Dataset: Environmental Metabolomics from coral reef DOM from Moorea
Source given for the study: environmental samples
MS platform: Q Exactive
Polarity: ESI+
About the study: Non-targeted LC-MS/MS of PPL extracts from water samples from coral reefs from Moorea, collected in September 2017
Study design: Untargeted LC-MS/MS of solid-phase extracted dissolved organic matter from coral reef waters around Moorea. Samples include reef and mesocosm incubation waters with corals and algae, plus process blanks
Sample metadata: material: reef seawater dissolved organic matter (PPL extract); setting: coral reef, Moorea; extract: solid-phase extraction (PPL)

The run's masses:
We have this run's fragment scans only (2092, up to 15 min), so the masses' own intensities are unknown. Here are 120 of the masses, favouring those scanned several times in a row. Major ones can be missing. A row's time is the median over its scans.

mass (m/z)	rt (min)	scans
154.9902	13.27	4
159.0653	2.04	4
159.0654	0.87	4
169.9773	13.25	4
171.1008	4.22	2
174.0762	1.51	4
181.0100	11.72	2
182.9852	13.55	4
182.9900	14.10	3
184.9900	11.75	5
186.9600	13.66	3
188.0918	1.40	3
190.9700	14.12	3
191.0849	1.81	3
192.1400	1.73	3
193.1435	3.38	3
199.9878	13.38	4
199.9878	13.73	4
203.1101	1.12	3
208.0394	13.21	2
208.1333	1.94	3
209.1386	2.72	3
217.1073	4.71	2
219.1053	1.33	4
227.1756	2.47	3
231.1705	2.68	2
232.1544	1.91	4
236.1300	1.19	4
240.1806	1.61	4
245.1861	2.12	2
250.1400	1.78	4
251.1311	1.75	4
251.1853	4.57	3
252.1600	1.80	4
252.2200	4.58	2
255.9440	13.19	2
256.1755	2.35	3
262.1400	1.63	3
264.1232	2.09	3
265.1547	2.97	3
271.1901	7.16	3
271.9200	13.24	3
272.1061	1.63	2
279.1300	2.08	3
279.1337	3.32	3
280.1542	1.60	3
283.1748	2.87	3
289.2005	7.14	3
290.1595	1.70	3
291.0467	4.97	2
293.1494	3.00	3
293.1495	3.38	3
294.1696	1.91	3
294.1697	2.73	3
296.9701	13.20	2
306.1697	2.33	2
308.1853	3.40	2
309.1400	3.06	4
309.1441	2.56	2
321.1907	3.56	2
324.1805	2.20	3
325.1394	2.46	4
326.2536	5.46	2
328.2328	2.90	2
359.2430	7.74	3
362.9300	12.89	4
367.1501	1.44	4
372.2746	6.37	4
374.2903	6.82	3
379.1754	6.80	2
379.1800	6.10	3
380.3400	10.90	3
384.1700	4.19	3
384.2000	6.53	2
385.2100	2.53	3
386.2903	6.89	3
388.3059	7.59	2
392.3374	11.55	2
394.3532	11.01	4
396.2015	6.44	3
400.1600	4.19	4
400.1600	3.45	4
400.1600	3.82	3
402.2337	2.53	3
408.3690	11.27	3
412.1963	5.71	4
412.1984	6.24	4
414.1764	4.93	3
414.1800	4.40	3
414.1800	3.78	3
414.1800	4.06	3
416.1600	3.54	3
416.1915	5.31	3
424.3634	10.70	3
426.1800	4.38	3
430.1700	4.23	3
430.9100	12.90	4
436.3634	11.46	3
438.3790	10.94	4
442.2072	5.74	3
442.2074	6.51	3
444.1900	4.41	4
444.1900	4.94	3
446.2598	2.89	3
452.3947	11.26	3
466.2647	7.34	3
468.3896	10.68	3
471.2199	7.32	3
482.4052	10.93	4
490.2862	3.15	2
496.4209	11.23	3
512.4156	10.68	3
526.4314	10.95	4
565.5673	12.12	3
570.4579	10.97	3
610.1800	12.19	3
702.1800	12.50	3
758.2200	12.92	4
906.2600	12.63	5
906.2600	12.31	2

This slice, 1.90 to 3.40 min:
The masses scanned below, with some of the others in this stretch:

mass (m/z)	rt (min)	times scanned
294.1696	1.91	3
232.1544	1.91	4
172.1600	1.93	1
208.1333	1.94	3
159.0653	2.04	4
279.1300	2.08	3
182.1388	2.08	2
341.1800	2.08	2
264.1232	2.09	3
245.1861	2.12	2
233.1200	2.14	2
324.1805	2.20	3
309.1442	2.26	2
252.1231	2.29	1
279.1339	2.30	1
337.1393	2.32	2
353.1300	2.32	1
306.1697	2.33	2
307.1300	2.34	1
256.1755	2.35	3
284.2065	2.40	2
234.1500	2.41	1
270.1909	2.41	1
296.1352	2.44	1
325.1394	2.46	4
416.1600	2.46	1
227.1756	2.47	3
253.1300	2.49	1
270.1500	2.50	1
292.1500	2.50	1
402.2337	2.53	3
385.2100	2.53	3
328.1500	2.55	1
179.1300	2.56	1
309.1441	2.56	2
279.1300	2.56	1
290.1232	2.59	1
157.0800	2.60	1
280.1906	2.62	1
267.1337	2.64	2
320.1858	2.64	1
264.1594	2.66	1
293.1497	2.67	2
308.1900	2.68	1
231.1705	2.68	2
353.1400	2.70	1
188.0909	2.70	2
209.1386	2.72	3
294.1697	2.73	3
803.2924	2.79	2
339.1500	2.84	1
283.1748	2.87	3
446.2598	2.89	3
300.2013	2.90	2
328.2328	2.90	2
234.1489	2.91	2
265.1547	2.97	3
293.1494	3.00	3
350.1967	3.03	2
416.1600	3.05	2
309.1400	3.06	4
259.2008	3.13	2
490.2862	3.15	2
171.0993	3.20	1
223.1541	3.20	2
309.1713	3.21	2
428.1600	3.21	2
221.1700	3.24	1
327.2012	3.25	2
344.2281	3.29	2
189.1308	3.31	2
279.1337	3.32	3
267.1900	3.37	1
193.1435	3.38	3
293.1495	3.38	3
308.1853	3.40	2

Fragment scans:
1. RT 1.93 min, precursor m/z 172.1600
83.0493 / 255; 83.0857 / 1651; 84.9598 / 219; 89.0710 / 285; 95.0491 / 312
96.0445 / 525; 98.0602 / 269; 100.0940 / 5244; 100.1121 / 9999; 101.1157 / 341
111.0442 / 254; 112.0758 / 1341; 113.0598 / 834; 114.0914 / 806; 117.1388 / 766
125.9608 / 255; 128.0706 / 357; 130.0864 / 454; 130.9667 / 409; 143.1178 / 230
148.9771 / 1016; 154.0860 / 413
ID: Formula: undetermined. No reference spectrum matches.

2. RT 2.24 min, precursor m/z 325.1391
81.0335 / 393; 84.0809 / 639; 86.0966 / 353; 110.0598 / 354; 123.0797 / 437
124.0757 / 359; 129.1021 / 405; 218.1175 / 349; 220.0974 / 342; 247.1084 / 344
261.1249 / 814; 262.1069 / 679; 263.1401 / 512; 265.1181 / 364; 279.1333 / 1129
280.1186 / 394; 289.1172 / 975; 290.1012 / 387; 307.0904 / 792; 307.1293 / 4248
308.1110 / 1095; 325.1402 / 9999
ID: The ion is C15H21N2O6+.
Annotated peaks:
81.0335 = C5H5O+
84.0809 = C5H10N+
86.0966 = C5H12N+
110.0598 = C6H8NO+
123.0797 = C8H11O+
124.0757 = C7H10NO+
129.1021 = C6H13N2O+
218.1175 = C13H16NO2+
220.0974 = C12H14NO3+
247.1084 = C13H15N2O3+
262.1069 = C14H16NO4+
263.1401 = C14H19N2O3+
265.1181 = C13H17N2O4+
279.1333 = C14H19N2O4+
280.1186 = C14H18NO5+
307.1293 = C15H19N2O5+
325.1402 = precursor

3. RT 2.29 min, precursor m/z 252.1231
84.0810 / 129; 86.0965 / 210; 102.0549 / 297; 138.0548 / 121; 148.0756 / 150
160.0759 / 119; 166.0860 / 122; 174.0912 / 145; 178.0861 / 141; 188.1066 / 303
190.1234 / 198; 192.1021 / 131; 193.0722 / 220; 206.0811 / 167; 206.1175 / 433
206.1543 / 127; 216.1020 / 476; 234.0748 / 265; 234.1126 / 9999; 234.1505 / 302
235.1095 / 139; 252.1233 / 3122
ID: Ion C13H18NO4+, likely [M+H]+ of C13H17NO4; structure open.
Annotated peaks:
206.1175 = C12H16NO2+
216.1020 = C13H14NO2+
234.1126 = C13H16NO3+
252.1233 = precursor

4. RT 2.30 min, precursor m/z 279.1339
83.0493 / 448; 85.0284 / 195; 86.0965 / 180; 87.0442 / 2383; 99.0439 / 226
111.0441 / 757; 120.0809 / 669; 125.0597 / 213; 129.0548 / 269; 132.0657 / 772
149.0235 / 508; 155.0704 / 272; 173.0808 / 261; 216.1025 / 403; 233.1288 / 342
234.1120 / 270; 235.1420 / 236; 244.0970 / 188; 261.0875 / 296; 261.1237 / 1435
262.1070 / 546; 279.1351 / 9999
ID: The ion is C14H19N2O4+.
Annotated peaks:
83.0493 = C5H7O+
85.0284 = C4H5O2+
86.0965 = C5H12N+
87.0442 = C4H7O2+
99.0439 = C5H7O2+
111.0441 = C6H7O2+
120.0809 = C8H10N+
125.0597 = C7H9O2+
129.0548 = C6H9O3+
132.0657 = C5H10NO3+
149.0235 = C8H5O3+
155.0704 = C8H11O3+
173.0808 = C8H13O4+
216.1025 = C13H14NO2+
233.1288 = C13H17N2O2+
234.1120 = C13H16NO3+
244.0970 = C14H14NO3+
261.1237 = C14H17N2O3+
262.1070 = C14H16NO4+
279.1351 = precursor

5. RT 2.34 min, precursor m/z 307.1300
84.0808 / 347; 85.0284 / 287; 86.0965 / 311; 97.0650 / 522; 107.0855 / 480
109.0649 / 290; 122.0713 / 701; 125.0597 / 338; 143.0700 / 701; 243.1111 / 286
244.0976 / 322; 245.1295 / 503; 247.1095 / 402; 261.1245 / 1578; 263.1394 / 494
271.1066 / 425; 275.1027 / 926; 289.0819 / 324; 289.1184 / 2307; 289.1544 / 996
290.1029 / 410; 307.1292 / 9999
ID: Ion formula probably C15H19N2O5+. This scan alone may not settle the call.
Annotated peaks:
84.0808 = C5H10N+
85.0284 = C4H5O2+
86.0965 = C5H12N+
97.0650 = C6H9O+
107.0855 = C8H11+
109.0649 = C7H9O+
125.0597 = C7H9O2+
143.0700 = C7H11O3+
243.1111 = C11H17NO5+•
244.0976 = C14H14NO3+
245.1295 = C14H17N2O2+
261.1245 = C14H17N2O3+
263.1394 = C14H19N2O3+
275.1027 = C14H15N2O4+
289.1184 = C15H17N2O4+
290.1029 = C15H16NO5+
307.1292 = precursor

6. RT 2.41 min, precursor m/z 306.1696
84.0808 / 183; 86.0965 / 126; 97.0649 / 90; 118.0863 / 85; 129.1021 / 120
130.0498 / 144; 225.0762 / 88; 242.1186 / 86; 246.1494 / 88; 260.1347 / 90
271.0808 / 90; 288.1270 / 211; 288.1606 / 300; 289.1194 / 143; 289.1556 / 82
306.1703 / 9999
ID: Ion formula probably C17H24NO4+.

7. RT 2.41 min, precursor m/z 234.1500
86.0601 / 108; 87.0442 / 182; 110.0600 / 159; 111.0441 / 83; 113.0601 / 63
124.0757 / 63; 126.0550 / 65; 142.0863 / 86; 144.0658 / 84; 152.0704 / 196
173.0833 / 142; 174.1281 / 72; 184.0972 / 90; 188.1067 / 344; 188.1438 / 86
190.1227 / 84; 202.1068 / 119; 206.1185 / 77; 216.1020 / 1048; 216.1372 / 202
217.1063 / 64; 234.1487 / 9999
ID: Ion formula probably C14H20NO2+.

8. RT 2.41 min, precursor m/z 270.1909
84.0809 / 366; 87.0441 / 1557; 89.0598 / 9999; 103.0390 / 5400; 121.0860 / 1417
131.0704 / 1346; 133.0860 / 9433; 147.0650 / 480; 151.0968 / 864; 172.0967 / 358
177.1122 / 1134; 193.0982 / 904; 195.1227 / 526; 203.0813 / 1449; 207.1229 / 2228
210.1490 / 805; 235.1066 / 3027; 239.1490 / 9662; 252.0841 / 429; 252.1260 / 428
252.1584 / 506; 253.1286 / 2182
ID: Ion C11H28NO6+, likely [M+NH4]+ of C11H24O6; structure open.
Ranked candidates for C11H24O6 [M+NH4]+:
2,5,8,11,14-Pentaoxahexadecan-16-ol, COCCOCCOCCOCCOCCO: 0.10
something else: 0.90
Annotated peaks:
87.0441 = C4H7O2+
89.0598 = C4H9O2+
103.0390 = C4H7O3+
121.0860 = C5H13O3+
131.0704 = C6H11O3+
133.0860 = C6H13O3+
147.0650 = C6H11O4+
151.0968 = C6H15O4+
177.1122 = C8H17O4+
195.1227 = C8H19O5+
207.1229 = C9H19O5+
239.1490 = C10H23O6+

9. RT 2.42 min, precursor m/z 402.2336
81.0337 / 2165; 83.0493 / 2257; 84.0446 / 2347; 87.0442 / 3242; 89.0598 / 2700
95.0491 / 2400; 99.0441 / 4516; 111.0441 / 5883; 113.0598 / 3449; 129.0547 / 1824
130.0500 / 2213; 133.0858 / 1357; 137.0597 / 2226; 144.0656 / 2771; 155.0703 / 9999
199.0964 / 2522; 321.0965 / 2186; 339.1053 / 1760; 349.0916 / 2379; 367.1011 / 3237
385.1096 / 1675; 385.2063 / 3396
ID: Ion formula probably C16H36NO10+.
Annotated peaks:
81.0337 = C5H5O+
83.0493 = C5H7O+
84.0446 = C4H6NO+
87.0442 = C4H7O2+
89.0598 = C4H9O2+
95.0491 = C6H7O+
99.0441 = C5H7O2+
111.0441 = C6H7O2+
113.0598 = C6H9O2+
129.0547 = C6H9O3+
130.0500 = C5H8NO3+
133.0858 = C6H13O3+
137.0597 = C8H9O2+
144.0656 = C6H10NO3+
155.0703 = C8H11O3+
199.0964 = C10H15O4+
385.2063 = C16H33O10+

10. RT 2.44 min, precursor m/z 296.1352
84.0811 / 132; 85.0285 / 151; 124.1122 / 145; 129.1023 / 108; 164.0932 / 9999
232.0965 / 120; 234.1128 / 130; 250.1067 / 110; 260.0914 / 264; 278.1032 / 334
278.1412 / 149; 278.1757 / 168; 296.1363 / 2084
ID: Ion C12H18N5O4+, likely [M+H]+ of C12H17N5O4; structure open.
Ranked candidates for C12H17N5O4 [M+H]+:
N6,N6-Dimethyladenosine, CN(C)c1ncnc2c1ncn2C1OC(CO)C(O)C1O: 0.11
n6-ethyladenosine, CCNc1ncnc2c1ncn2C1OC(CO)C(O)C1O: 0.07
something else: 0.82
Annotated peaks:
164.0932 = C7H10N5+
296.1363 = precursor

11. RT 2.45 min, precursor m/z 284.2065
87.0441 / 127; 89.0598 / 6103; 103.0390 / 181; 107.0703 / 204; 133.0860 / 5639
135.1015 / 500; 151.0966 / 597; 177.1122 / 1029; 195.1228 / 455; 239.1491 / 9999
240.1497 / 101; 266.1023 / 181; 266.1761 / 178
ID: [M+NH4]+ of C12H26O6; best candidate, uncertain: 3,6,9,12,15-Pentaoxaheptadecan-1-ol, CCOCCOCCOCCOCCOCCO.
Ranked candidates for C12H26O6 [M+NH4]+:
3,6,9,12,15-Pentaoxaheptadecan-1-ol, CCOCCOCCOCCOCCOCCO: 0.55
something else: 0.45
Annotated peaks:
89.0598 = C4H9O2+
133.0860 = C6H13O3+
135.1015 = C6H15O3+
151.0966 = C6H15O4+
195.1228 = C8H19O5+
239.1491 = C10H23O6+

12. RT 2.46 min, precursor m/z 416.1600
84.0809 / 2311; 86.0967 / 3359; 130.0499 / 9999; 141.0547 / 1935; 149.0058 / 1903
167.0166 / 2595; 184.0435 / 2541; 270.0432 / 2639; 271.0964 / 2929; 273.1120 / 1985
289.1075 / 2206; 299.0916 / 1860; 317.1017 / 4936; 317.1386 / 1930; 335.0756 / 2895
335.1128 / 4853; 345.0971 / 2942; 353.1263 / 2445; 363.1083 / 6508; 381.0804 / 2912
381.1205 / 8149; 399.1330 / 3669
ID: Precursor loses NH3 to 399.1330. By mass alone: 141.0547 C7H9O3+, 130.0499 C5H8NO3+, 86.0967 C5H12N+, 84.0809 C5H10N+. Possible markers: 86.0967 (leucine or isoleucine immonium), 84.0809 (lysine or pipecolate immonium). Formula: undetermined. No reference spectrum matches.

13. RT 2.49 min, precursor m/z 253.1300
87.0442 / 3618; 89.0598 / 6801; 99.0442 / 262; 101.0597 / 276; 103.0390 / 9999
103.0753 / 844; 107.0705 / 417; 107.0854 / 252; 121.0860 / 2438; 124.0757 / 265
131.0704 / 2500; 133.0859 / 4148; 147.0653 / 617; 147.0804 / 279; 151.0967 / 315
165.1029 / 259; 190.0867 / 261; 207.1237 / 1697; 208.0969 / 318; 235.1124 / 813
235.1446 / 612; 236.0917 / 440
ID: Precursor loses CH2O2 to 207.1237. By mass alone: 147.0653 C6H11O4+, 133.0859 C6H13O3+, 131.0704 C6H11O3+, 121.0860 C5H13O3+, 103.0753 C5H11O2+, 103.0390 C4H7O3+, 89.0598 C4H9O2+, 87.0442 C4H7O2+. Possible markers: 133.0859 (polyethylene glycol unit), 89.0598 (polyethylene glycol unit). Ranked ion formulas (unconfirmed): C11H17N4O3+ 0.45. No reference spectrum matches.

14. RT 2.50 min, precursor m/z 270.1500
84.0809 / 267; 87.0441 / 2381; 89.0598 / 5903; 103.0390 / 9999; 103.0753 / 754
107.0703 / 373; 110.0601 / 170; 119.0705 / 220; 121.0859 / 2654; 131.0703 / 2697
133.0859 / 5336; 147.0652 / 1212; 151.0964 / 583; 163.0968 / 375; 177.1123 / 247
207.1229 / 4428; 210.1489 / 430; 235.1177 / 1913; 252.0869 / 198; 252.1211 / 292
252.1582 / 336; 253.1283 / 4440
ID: By mass alone: 151.0964 C6H15O4+, 133.0859 C6H13O3+, 121.0859 C5H13O3+, 103.0753 C5H11O2+, 89.0598 C4H9O2+, 87.0441 C4H7O2+. Possible markers: 133.0859 (polyethylene glycol unit), 89.0598 (polyethylene glycol unit). Formula: undetermined. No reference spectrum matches.

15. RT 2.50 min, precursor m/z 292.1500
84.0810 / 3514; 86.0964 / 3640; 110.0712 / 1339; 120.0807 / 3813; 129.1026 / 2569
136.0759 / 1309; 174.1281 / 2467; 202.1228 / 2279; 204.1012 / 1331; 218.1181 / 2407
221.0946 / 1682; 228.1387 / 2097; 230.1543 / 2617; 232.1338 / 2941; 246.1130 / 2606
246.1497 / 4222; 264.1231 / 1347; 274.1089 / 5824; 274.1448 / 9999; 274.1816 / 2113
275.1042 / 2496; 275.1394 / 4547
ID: By mass alone: 174.1281 C12H16N+, 136.0759 C8H10NO+, 129.1026 C6H13N2O+, 120.0807 C8H10N+, 110.0712 C5H8N3+, 86.0964 C5H12N+, 84.0810 C5H10N+. Possible markers: 120.0807 (phenylalanine immonium), 86.0964 (leucine or isoleucine immonium), 84.0810 (lysine or pipecolate immonium). Formula: undetermined. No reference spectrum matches.

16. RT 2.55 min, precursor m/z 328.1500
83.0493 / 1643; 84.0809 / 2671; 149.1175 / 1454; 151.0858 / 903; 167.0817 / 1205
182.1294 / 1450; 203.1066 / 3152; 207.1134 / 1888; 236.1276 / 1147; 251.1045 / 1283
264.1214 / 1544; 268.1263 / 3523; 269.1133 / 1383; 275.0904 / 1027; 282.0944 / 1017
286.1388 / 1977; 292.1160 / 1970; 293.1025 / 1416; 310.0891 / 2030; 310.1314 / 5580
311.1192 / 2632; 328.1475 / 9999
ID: Precursor loses C2H2O to 286.1388. By mass alone: 167.0817 C8H11N2O2+, 149.1175 C7H17O3+, 84.0809 C5H10N+, 83.0493 C5H7O+. Possible markers: 84.0809 (lysine or pipecolate immonium). Formula: undetermined. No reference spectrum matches.

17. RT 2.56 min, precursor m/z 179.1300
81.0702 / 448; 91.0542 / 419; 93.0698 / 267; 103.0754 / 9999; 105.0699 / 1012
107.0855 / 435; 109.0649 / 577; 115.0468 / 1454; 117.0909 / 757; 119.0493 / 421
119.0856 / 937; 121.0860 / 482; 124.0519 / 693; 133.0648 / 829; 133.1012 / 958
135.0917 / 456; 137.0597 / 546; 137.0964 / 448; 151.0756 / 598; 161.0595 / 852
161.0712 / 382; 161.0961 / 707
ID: By mass alone: 133.1012 C10H13+, 119.0856 C9H11+, 109.0649 C7H9O+, 105.0699 C8H9+. Formula: undetermined. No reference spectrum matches.

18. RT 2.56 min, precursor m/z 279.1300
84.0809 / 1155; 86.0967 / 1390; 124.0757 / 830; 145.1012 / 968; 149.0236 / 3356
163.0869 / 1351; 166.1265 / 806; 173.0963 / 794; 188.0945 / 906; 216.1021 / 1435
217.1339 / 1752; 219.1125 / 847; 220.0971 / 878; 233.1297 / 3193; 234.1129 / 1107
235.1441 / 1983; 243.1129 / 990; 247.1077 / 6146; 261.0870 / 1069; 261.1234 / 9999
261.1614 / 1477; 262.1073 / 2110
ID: By mass alone: 124.0757 C7H10NO+, 86.0967 C5H12N+, 84.0809 C5H10N+. Formula: undetermined. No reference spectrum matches.

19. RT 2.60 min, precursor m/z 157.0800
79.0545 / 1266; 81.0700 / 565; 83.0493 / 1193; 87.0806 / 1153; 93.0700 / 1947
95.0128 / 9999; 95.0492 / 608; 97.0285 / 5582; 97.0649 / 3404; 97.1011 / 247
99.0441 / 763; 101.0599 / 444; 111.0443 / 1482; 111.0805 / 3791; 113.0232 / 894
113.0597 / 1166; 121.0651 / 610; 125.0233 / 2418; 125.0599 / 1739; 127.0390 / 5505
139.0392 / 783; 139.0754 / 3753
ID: By mass alone: 93.0700 C7H9+, 81.0700 C6H9+, 79.0545 C6H7+. Formula: undetermined. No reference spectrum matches.

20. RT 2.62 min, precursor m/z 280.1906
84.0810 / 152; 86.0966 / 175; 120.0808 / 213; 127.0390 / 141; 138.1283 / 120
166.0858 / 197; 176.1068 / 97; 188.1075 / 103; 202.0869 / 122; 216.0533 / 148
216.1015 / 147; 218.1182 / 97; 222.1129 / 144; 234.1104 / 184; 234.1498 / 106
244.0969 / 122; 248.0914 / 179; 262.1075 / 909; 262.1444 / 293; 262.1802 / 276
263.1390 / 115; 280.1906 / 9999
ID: The ion is C16H26NO3+. This scan alone may not settle the call.

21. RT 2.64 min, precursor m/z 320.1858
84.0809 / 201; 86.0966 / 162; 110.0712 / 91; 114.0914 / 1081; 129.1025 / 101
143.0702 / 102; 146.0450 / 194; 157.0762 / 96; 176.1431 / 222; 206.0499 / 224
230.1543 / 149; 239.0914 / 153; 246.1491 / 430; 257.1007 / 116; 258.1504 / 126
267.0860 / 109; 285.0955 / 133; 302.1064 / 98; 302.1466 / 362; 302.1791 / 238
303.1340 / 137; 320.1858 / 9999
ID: Ion formula probably C18H26NO4+.
Annotated peaks:
84.0809 = C5H10N+
86.0966 = C5H12N+
114.0914 = C6H12NO+
143.0702 = C7H11O3+
146.0450 = C5H8NO4+
176.1431 = C12H18N+
230.1543 = C15H20NO+
246.1491 = C15H20NO2+
320.1858 = precursor

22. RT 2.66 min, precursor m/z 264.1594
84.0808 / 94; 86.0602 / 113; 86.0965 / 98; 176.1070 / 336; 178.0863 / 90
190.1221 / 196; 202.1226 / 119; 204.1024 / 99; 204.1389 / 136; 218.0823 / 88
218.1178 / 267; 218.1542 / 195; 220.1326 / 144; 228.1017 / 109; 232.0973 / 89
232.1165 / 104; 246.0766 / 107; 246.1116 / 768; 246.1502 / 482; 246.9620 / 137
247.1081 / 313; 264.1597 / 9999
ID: Ion formula probably C15H22NO3+.

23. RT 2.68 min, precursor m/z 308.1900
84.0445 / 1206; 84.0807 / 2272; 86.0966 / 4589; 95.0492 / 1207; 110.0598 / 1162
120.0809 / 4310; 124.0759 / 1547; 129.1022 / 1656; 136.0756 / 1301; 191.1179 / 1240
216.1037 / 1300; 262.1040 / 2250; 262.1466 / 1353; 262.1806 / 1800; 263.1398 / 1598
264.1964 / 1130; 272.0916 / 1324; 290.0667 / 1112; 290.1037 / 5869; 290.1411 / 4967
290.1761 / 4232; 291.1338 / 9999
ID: By mass alone: 120.0809 C8H10N+, 95.0492 C6H7O+, 86.0966 C5H12N+, 84.0807 C5H10N+, 84.0445 C4H6NO+. Possible markers: 120.0809 (phenylalanine immonium), 86.0966 (leucine or isoleucine immonium), 84.0807 (lysine or pipecolate immonium). Formula: undetermined. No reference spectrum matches.

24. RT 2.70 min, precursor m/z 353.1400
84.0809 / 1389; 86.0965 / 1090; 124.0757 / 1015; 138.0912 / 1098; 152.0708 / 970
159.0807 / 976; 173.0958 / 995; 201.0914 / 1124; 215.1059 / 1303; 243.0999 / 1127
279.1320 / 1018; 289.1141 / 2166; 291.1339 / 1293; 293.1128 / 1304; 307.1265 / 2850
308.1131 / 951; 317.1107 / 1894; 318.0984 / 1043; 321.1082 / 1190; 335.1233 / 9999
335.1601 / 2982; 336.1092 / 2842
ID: Reads as metal adduct ion.

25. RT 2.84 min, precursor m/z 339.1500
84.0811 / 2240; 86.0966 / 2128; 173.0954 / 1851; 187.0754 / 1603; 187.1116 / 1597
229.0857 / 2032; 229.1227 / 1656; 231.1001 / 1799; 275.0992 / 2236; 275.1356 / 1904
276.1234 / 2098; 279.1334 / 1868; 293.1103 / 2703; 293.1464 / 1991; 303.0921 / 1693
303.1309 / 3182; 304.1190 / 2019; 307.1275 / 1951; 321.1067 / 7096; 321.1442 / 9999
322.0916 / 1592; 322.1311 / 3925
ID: Likely calcium adduct ion: CaC11H29N3O4S+.

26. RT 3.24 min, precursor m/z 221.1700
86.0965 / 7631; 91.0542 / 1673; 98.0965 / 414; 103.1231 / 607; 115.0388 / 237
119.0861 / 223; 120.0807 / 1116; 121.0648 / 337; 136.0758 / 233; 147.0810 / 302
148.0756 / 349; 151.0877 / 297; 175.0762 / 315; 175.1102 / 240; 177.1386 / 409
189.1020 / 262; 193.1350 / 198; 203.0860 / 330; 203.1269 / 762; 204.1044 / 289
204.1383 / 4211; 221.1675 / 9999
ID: By mass alone: 103.1231 C5H15N2+, 86.0965 C5H12N+. Possible markers: 86.0965 (leucine or isoleucine immonium). Formula: undetermined. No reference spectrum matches.

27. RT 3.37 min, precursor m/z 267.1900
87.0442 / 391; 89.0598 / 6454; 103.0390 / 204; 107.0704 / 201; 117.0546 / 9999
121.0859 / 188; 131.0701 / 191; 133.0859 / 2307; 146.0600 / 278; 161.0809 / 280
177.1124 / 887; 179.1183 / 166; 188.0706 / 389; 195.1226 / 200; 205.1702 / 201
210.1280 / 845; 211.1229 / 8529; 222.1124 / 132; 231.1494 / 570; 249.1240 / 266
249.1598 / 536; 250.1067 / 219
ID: By mass alone: 133.0859 C6H13O3+, 89.0598 C4H9O2+. Possible markers: 133.0859 (polyethylene glycol unit), 89.0598 (polyethylene glycol unit). Formula: undetermined. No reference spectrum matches.

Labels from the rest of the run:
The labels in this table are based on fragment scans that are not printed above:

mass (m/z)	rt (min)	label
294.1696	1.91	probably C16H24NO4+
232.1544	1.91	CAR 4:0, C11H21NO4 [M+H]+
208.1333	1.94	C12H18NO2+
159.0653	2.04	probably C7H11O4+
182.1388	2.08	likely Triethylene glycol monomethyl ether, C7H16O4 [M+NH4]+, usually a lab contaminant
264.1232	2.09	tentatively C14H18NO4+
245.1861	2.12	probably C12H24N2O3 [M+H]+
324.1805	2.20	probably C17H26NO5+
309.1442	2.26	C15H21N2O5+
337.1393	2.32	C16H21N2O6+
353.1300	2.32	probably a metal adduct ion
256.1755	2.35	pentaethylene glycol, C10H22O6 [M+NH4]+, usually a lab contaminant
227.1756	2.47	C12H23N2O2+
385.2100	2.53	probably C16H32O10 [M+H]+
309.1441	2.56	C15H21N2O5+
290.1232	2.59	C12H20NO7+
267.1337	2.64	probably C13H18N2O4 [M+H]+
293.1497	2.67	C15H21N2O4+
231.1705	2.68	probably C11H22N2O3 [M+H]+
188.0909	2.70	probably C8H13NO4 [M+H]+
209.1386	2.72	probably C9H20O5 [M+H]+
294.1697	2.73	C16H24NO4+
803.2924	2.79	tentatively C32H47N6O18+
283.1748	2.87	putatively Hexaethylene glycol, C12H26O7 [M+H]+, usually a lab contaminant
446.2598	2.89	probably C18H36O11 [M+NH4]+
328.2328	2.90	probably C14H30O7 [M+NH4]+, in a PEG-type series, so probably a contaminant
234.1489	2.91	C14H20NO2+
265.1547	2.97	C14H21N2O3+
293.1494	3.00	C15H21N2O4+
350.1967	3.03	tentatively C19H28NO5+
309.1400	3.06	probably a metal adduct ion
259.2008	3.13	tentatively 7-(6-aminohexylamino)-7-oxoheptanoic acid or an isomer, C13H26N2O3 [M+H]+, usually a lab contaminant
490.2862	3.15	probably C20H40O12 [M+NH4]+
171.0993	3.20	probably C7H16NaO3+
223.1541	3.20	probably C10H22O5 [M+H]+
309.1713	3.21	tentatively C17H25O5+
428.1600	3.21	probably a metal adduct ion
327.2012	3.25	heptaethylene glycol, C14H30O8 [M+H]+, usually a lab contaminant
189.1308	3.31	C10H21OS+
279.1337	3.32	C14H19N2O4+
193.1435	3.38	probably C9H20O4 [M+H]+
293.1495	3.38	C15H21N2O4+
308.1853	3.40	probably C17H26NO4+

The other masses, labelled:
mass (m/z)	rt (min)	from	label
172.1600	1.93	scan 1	unlabelled
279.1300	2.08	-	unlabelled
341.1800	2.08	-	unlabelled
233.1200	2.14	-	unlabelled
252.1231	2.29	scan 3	probably C13H17NO4 [M+H]+
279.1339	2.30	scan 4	C14H19N2O4+
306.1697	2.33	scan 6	tentatively C17H24NO4+
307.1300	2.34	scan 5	tentatively C15H19N2O5+
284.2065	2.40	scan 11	tentatively 3,6,9,12,15-Pentaoxaheptadecan-1-ol, C12H26O6 [M+NH4]+, usually a lab contaminant
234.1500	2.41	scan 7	tentatively C14H20NO2+
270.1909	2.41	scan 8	probably C11H24O6 [M+NH4]+
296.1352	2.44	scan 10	probably C12H17N5O4 [M+H]+
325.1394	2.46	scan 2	C15H21N2O6+
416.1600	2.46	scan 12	unlabelled
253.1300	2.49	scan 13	unlabelled
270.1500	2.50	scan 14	unlabelled
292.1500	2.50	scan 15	unlabelled
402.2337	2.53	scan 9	tentatively C16H36NO10+
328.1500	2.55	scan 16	unlabelled
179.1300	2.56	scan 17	unlabelled
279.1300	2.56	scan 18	unlabelled
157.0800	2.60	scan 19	unlabelled
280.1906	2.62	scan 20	probably C16H26NO3+
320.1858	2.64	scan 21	tentatively C18H26NO4+
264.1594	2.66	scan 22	tentatively C15H22NO3+
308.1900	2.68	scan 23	unlabelled
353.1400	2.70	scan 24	probably a metal adduct ion
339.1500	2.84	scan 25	probably a calcium adduct ion
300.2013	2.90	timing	probably [M+NH4]+ of the molecule that gives 283.1748 (putatively Hexaethylene glycol), usually a lab contaminant
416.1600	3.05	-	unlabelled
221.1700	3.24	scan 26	unlabelled
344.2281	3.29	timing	probably [M+NH4]+ of the molecule that gives 327.2012 (heptaethylene glycol), usually a lab contaminant
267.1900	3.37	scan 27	unlabelled

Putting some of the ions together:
- At 2.87 min, 2 masses probably come from one molecule, putatively Hexaethylene glycol (C12H26O7), usually a lab contaminant: 283.1748 [M+H]+ and 300.2013 [M+NH4]+.
- At 3.25 min, 2 masses probably come from one molecule, heptaethylene glycol (C14H30O8), usually a lab contaminant: 327.2012 [M+H]+ and 344.2281 [M+NH4]+.